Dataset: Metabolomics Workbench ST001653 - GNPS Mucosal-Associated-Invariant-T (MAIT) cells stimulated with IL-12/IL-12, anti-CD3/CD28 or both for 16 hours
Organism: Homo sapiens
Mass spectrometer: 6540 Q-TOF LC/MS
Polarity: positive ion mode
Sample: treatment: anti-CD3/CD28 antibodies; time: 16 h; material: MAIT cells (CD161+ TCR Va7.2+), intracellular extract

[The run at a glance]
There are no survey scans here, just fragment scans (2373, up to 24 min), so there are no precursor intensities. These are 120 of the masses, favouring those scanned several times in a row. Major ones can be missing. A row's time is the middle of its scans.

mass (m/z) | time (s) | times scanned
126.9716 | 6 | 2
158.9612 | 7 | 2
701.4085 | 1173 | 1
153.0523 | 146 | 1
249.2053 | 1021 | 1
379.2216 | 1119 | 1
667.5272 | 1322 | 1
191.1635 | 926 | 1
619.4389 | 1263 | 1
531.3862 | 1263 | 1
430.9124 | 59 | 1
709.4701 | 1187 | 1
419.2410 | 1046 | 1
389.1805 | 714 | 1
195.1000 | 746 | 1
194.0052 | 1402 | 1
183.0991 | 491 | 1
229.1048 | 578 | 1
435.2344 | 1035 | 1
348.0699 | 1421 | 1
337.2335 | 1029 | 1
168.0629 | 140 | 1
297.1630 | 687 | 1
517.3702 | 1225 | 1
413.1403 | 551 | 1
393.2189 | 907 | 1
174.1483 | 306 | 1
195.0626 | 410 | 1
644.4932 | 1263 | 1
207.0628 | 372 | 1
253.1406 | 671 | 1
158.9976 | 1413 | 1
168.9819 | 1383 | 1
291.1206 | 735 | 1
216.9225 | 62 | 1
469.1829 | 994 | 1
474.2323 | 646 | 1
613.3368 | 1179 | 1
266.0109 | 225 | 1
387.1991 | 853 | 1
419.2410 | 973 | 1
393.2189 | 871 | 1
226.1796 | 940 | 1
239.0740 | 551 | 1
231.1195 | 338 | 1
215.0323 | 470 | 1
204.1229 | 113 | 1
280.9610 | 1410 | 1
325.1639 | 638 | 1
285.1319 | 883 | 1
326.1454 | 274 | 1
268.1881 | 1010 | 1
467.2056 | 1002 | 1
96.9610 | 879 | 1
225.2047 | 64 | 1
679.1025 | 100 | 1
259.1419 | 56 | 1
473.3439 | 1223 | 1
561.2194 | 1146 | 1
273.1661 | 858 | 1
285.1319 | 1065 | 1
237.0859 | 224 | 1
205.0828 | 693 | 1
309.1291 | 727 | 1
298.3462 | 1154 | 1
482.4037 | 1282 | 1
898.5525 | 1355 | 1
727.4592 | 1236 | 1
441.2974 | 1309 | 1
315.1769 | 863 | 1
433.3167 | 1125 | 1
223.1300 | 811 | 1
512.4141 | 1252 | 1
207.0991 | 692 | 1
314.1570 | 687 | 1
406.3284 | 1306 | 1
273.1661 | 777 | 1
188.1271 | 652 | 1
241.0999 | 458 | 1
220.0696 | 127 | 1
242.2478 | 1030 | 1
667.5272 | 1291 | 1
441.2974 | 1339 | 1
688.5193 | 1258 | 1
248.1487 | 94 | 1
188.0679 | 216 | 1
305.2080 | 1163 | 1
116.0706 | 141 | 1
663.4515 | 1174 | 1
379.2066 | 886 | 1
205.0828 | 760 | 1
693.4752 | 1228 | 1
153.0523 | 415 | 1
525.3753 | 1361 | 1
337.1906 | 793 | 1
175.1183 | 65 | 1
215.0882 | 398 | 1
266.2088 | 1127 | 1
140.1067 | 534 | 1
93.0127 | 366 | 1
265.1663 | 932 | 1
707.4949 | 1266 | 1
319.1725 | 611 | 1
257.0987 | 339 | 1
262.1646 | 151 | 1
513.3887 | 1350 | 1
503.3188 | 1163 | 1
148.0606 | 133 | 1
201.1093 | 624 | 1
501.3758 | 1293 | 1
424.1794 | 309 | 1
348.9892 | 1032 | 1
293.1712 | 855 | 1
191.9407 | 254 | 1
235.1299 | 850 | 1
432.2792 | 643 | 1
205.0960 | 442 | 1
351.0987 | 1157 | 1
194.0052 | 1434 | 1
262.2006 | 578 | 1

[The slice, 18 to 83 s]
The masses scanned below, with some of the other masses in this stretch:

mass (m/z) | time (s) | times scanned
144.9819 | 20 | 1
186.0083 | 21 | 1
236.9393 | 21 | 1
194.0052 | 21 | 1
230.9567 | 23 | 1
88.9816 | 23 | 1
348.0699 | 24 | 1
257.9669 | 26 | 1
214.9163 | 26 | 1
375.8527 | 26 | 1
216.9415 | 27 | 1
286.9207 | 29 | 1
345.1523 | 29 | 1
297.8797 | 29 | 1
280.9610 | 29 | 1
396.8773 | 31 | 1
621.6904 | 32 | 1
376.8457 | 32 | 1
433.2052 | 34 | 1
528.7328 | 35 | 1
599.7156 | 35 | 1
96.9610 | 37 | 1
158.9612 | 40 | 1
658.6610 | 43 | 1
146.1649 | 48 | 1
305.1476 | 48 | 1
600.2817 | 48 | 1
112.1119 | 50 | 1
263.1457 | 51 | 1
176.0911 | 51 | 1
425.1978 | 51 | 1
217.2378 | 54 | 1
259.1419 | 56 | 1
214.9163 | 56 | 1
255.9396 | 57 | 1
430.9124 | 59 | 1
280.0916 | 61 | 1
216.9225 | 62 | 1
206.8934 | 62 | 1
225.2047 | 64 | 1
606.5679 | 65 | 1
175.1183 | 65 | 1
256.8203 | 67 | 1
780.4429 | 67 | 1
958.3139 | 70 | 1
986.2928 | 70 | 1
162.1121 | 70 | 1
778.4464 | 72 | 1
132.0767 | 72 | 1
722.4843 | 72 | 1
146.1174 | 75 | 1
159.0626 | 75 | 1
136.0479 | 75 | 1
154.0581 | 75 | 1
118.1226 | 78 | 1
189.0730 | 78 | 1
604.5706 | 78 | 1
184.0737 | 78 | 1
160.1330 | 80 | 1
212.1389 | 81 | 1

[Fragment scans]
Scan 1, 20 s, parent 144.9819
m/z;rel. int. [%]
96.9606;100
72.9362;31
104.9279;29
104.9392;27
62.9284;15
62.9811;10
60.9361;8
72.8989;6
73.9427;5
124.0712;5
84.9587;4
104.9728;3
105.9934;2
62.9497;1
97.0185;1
Reads as inorganic or metal-containing ion. Estimated probability 0.65.

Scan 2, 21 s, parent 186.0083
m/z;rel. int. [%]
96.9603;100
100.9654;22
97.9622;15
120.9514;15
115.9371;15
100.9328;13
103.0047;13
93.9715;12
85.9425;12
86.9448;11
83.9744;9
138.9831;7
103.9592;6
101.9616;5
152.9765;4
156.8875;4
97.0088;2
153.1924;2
Reads as inorganic or metal-containing ion. Estimated probability 0.65.

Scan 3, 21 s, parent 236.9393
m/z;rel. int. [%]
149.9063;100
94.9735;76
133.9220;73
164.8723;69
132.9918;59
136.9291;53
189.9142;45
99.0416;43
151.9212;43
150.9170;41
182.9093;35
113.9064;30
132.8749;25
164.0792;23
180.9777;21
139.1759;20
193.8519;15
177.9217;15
Reads as inorganic or metal-containing ion. Estimated probability 0.65.

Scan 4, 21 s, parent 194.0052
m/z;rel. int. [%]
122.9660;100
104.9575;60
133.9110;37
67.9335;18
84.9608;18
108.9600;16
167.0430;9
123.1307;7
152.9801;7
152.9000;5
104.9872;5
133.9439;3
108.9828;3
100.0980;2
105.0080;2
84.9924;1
Reads as inorganic or metal-containing ion. Estimated probability 0.65.

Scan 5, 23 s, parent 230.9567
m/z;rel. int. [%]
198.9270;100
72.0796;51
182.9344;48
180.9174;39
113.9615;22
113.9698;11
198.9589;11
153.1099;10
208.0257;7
Reads as inorganic or metal-containing ion. Estimated probability 0.65.

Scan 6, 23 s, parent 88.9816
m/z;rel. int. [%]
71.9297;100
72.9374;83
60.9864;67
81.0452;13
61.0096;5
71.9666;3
Reads as inorganic or metal-containing ion. Estimated probability 0.65.

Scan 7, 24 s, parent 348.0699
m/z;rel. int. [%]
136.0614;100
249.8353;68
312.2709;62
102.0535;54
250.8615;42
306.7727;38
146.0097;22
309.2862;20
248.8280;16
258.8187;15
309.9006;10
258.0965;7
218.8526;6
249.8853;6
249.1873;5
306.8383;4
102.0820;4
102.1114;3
Ion C10H15N5O7P+, likely [M+H]+ of C10H14N5O7P; structure open. Much of the strong signal is not assigned to this ion.

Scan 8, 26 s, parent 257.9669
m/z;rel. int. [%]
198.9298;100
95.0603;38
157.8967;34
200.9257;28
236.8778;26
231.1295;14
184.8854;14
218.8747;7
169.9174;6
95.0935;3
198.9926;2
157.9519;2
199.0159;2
Reads as inorganic or metal-containing ion. Estimated probability 0.65.

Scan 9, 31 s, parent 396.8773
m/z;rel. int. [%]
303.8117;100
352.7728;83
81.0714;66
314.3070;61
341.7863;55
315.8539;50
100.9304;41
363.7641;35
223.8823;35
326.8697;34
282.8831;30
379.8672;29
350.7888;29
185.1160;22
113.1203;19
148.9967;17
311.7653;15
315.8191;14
Reads as inorganic or metal-containing ion. Estimated probability 0.65.

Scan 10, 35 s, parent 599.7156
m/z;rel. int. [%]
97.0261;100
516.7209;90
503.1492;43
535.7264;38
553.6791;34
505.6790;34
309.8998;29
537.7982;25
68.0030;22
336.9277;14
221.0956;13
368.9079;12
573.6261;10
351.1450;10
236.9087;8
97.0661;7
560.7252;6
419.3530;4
Reads as inorganic or metal-containing ion. Estimated probability 0.65.

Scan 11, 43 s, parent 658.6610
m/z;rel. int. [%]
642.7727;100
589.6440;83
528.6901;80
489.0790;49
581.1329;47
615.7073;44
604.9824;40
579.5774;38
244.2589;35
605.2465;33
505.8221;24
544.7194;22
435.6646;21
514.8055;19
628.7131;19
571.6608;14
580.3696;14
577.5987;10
Reads as inorganic or metal-containing ion. Estimated probability 0.65.

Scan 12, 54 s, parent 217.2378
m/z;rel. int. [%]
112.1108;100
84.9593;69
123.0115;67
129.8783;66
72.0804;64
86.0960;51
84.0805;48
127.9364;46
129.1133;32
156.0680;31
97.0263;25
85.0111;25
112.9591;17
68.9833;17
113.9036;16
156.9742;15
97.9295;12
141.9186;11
Fragments with one fitting formula: 86.0960 C5H12N+, 72.0804 C4H10N+. Commonly read as 86.0960 (leucine or isoleucine immonium), though other structures fit. No formula scored well. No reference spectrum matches.

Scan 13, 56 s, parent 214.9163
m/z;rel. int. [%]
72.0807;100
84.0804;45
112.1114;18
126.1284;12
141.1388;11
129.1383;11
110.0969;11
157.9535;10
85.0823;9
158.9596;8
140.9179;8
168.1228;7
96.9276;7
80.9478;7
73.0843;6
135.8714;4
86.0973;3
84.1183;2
No formula scored well. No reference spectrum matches.

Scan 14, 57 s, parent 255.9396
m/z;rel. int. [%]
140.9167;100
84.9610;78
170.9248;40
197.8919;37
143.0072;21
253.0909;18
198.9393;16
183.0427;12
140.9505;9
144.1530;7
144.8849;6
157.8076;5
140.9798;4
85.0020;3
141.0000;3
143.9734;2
Reads as inorganic or metal-containing ion. Estimated probability 0.65.

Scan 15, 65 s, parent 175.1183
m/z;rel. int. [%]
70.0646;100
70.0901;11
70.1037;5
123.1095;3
Ion C6H15N4O2+, likely [M+H]+ of C6H14N4O2; structure open. Estimated probability 0.84. Class: Carboxylic acids and derivatives.
Peaks:
70.0646: C4H8N+ (loss of C2H7N3O2)
Structure candidates for C6H14N4O2 [M+H]+, most likely first:
Arginine, NC(N)=NCCCC(N)C(=O)O 0.26
none of these 0.74

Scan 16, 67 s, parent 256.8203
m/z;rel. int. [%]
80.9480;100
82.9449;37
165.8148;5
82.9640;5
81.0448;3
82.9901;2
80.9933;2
Reads as inorganic or metal-containing ion. Estimated probability 0.65.

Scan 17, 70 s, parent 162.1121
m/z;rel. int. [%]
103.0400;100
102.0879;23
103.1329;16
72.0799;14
The ion is C7H16NO3+.

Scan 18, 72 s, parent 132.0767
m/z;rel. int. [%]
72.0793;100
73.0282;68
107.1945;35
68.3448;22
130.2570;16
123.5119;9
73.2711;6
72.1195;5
Tentative composition C4H10N3O2+. A better scan would help confirm this.

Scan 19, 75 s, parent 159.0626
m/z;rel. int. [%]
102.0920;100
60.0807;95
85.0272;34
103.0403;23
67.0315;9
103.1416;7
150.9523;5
No formula scored well. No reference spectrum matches.

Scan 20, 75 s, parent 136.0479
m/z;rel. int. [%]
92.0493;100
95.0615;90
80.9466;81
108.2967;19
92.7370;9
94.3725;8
The ion is C4H7N3NaO+. This ion alone may not settle the call. Much of the strong signal is not assigned to this ion.

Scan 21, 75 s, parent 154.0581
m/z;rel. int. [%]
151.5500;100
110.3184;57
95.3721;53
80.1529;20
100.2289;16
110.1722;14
Tentative composition C4H9N3NaO2+. This ion alone may not settle the call. Much of the strong signal is not assigned to this ion.

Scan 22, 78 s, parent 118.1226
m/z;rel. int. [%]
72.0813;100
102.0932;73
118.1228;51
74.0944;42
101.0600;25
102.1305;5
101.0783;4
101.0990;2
The ion is C6H16NO+. A better scan would help confirm this.

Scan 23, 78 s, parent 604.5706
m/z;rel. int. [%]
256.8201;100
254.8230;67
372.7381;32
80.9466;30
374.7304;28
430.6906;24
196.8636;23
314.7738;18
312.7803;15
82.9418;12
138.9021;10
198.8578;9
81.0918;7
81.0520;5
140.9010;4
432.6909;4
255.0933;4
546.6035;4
Reads as inorganic or metal-containing ion. Estimated probability 0.80.

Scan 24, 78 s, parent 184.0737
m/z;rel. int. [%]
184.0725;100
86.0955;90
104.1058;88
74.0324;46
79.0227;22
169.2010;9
Tentative composition C5H15NO4P+.

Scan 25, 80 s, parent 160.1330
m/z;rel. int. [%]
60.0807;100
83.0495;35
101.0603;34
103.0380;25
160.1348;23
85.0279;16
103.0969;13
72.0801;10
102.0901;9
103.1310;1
[M]+ of C8H18NO2; best candidate, uncertain: (2-hydroxy-4-oxopentyl)-trimethylazanium, CC(=O)CC(O)C[N+](C)(C)C. Estimated probability 0.55. Class: Organonitrogen compounds.
Peaks:
160.1348: C8H18NO2+ (precursor)
101.0603: C5H9O2+ (loss of C3H9N)
85.0279: C4H5O2+
83.0495: C5H7O+
72.0801: C4H10N+ (loss of C4H8O2)
60.0807: C3H10N+ (loss of C5H8O2)
Structure candidates, most likely first:
(2-hydroxy-4-oxopentyl)-trimethylazanium, CC(=O)CC(O)C[N+](C)(C)C as [M]+ 0.55
4-aminovaleric acid betaine, CC(CCC(=O)[O-])[N+](C)(C)C as [M+H]+ 0.04
none of these 0.41

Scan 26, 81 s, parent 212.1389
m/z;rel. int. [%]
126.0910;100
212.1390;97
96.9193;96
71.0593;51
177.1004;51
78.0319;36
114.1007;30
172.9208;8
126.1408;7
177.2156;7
The ion is C10H18N3O2+. A better scan would help confirm this.

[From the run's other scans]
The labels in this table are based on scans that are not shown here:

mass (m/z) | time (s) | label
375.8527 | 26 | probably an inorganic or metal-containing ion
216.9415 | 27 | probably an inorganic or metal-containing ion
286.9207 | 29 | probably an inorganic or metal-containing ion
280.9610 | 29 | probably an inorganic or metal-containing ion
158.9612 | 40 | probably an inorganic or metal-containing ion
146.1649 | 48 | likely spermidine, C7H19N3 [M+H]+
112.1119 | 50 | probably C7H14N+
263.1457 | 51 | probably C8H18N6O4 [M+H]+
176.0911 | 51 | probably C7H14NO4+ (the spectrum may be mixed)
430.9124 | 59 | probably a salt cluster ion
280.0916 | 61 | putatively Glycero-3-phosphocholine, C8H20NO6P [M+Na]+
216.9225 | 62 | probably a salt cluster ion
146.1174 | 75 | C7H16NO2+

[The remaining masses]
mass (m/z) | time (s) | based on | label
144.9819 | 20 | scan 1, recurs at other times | probably an inorganic or metal-containing ion (perhaps background, or a peak's tail)
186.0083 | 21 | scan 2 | probably an inorganic or metal-containing ion
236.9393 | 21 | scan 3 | probably an inorganic or metal-containing ion
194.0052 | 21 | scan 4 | probably an inorganic or metal-containing ion
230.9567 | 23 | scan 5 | probably an inorganic or metal-containing ion
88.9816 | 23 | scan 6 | probably an inorganic or metal-containing ion
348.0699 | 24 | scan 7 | probably C10H14N5O7P [M+H]+ (the spectrum may be mixed)
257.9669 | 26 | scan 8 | probably an inorganic or metal-containing ion
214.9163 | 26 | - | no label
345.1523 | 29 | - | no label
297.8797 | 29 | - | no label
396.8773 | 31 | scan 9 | probably an inorganic or metal-containing ion
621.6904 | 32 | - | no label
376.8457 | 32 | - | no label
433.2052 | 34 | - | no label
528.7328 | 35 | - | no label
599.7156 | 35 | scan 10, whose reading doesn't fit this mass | no label
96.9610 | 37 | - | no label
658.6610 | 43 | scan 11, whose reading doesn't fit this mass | no label
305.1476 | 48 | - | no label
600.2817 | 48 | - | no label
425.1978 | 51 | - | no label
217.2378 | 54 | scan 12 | no label
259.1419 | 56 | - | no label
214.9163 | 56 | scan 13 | no label
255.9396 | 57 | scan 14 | probably an inorganic or metal-containing ion
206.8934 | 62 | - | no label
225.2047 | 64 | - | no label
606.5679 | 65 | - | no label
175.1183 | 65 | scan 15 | probably C6H14N4O2 [M+H]+
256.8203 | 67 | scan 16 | probably an inorganic or metal-containing ion
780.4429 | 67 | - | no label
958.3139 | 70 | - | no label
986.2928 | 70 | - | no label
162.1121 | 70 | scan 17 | probably C7H16NO3+
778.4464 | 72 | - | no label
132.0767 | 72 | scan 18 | tentatively C4H10N3O2+
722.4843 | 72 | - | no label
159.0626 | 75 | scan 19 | no label
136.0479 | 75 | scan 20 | probably C4H7N3NaO+ (the spectrum may be mixed)
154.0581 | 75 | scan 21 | tentatively C4H9N3NaO2+ (the spectrum may be mixed)
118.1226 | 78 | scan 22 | probably C6H16NO+
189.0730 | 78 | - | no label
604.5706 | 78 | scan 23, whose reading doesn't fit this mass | no label
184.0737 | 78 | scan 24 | tentatively C5H15NO4P+
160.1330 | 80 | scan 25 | tentatively (2-hydroxy-4-oxopentyl)-trimethylazanium, C8H18NO2 [M]+
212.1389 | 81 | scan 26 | probably C10H18N3O2+